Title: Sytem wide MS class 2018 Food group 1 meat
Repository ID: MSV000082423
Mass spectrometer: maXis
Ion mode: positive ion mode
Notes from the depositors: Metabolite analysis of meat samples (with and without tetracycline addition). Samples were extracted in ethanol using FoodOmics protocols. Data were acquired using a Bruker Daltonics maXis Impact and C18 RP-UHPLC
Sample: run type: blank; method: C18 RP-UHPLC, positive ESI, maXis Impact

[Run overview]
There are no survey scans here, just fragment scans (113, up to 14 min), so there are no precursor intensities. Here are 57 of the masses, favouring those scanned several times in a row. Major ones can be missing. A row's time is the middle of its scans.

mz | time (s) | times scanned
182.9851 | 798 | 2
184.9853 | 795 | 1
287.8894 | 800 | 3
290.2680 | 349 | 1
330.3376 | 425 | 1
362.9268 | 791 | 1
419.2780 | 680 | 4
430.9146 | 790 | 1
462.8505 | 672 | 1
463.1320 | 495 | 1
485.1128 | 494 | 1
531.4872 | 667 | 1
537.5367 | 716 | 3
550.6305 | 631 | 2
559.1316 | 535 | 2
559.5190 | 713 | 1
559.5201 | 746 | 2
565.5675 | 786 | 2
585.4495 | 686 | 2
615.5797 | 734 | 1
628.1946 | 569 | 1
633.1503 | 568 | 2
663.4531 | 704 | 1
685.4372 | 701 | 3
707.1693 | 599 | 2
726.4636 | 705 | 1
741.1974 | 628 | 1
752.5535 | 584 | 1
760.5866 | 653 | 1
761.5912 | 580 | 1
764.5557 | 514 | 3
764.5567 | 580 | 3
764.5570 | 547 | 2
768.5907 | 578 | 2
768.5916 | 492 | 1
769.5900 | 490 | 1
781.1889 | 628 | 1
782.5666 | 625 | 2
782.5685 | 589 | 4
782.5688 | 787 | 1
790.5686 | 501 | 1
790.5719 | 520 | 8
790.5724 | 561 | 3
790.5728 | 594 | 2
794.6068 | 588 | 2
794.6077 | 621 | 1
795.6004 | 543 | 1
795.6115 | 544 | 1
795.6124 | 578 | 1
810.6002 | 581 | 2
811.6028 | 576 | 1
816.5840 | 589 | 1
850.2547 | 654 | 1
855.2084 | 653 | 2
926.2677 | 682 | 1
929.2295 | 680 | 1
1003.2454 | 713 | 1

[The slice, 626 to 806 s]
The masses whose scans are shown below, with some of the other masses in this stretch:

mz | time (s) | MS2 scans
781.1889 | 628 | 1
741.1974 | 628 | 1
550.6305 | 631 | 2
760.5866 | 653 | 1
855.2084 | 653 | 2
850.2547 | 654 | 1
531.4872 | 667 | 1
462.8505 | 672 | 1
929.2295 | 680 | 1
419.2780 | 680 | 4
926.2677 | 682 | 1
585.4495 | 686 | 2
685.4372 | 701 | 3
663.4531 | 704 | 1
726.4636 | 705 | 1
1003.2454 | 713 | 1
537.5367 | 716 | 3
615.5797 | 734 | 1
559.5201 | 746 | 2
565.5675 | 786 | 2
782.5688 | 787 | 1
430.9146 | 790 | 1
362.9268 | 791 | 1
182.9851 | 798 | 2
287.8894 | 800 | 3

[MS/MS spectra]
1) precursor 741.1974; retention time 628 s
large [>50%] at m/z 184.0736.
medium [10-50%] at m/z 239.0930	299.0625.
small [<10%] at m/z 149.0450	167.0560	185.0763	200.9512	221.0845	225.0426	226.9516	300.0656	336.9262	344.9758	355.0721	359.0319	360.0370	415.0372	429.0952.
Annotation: Reads as siloxane background ion. A better scan would help confirm this.

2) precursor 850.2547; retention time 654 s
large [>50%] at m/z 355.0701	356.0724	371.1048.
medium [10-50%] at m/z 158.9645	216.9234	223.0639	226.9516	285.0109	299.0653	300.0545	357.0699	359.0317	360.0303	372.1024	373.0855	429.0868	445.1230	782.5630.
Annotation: Reads as siloxane background ion.

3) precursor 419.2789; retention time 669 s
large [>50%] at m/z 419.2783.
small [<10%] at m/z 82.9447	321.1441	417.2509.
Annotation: Ion formula probably C25H39O5+.

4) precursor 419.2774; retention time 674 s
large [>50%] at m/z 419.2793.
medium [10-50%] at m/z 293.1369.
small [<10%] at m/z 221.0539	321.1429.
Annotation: Ion formula probably C23H40NaO5+.

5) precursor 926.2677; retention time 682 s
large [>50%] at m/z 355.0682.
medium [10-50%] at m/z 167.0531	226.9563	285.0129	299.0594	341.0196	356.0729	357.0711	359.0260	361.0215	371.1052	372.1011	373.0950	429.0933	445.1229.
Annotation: Reads as siloxane background ion.

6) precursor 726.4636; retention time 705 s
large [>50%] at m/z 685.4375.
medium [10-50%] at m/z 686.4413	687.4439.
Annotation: Tentative formulas, best first: C35H68NO14+ 0.18.

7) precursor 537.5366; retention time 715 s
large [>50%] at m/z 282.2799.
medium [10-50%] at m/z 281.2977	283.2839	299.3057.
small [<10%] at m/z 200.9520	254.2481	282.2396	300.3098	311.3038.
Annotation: [M+H]+ of C34H68N2O2; a weak lead is N-[2-(hexadecanoylamino)ethyl]hexadecanamide, CCCCCCCCCCCCCCCC(=O)NCCNC(=O)CCCCCCCCCCCCCCC or something close to it. Likely class: Fatty Acyls.
Peak formulas, by exact mass:
282.2799 = C18H36NO+
299.3057 = C18H39N2O+

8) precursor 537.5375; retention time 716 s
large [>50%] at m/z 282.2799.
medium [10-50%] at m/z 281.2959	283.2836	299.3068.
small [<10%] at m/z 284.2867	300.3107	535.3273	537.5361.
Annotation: [M+H]+ of C34H68N2O2; a weak lead is N-[2-(hexadecanoylamino)ethyl]hexadecanamide, CCCCCCCCCCCCCCCC(=O)NCCNC(=O)CCCCCCCCCCCCCCC or something close to it. Likely class: Fatty Acyls.
Peak formulas, by exact mass:
281.2959 = C18H37N2+
282.2799 = C18H36NO+
299.3068 = C18H39N2O+
537.5361 = C34H69N2O2+ precursor

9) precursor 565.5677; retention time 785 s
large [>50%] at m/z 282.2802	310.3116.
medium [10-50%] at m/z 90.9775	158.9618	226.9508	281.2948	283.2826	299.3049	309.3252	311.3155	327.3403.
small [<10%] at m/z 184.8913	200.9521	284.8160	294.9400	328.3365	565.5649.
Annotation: Likely N-[2-(hexadecanoylamino)ethyl]octadecanamide, CCCCCCCCCCCCCCCCCC(=O)NCCNC(=O)CCCCCCCCCCCCCCC or a close isomer (C36H72N2O2, [M+H]+). A better scan would help confirm this.
Peak formulas, by exact mass:
281.2948 = C18H37N2+
282.2802 = C18H36NO+
299.3049 = C18H39N2O+
309.3252 = C20H41N2+
310.3116 = C20H40NO+
565.5649 = C36H73N2O2+ precursor

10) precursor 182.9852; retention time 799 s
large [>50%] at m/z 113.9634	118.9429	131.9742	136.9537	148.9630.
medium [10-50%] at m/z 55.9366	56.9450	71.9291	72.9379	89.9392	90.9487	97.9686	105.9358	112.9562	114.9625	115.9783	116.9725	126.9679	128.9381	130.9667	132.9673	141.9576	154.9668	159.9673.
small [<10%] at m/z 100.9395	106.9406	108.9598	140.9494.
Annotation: Reads as inorganic or metal-containing ion.

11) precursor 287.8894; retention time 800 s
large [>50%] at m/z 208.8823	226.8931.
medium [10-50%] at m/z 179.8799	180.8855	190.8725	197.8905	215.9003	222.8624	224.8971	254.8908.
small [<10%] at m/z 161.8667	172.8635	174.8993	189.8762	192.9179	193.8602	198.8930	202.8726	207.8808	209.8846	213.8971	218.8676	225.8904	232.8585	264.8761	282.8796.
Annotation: Reads as inorganic or metal-containing ion.

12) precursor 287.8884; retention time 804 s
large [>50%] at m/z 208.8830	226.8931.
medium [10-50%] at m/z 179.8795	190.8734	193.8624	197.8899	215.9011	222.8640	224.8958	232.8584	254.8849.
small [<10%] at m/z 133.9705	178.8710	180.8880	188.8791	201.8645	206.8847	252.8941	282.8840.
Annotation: Reads as inorganic or metal-containing ion.

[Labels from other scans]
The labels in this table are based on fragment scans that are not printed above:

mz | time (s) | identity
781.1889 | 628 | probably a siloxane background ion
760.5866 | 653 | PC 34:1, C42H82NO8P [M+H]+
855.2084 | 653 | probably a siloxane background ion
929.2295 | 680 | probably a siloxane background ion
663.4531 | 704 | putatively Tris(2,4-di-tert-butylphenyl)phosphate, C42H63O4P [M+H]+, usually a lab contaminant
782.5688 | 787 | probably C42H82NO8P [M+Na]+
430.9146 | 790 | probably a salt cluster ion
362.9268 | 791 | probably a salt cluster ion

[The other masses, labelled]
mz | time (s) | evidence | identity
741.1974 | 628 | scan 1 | probably a siloxane background ion
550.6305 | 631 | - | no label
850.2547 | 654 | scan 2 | probably a siloxane background ion
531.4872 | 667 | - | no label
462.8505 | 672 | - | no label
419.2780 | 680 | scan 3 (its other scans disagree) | tentatively C25H39O5+
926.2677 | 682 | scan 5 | probably a siloxane background ion
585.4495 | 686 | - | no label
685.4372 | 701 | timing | probably [M+Na]+ of the molecule that gives 663.4531 (putatively Tris(2,4-di-tert-butylphenyl)phosphate), usually a lab contaminant
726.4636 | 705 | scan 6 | no label
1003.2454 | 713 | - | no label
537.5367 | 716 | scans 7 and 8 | tentatively N-[2-(hexadecanoylamino)ethyl]hexadecanamide or an isomer, C34H68N2O2 [M+H]+, usually a lab contaminant
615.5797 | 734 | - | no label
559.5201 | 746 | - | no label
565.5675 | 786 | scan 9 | likely N-[2-(hexadecanoylamino)ethyl]octadecanamide or an isomer, C36H72N2O2 [M+H]+, usually a lab contaminant
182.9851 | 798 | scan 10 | probably an inorganic or metal-containing ion
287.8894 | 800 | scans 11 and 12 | probably an inorganic or metal-containing ion

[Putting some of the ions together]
- At 704 s, 2 masses probably come from one molecule, putatively Tris(2,4-di-tert-butylphenyl)phosphate (C42H63O4P), usually a lab contaminant: 663.4531 [M+H]+ and 685.4372 [M+Na]+.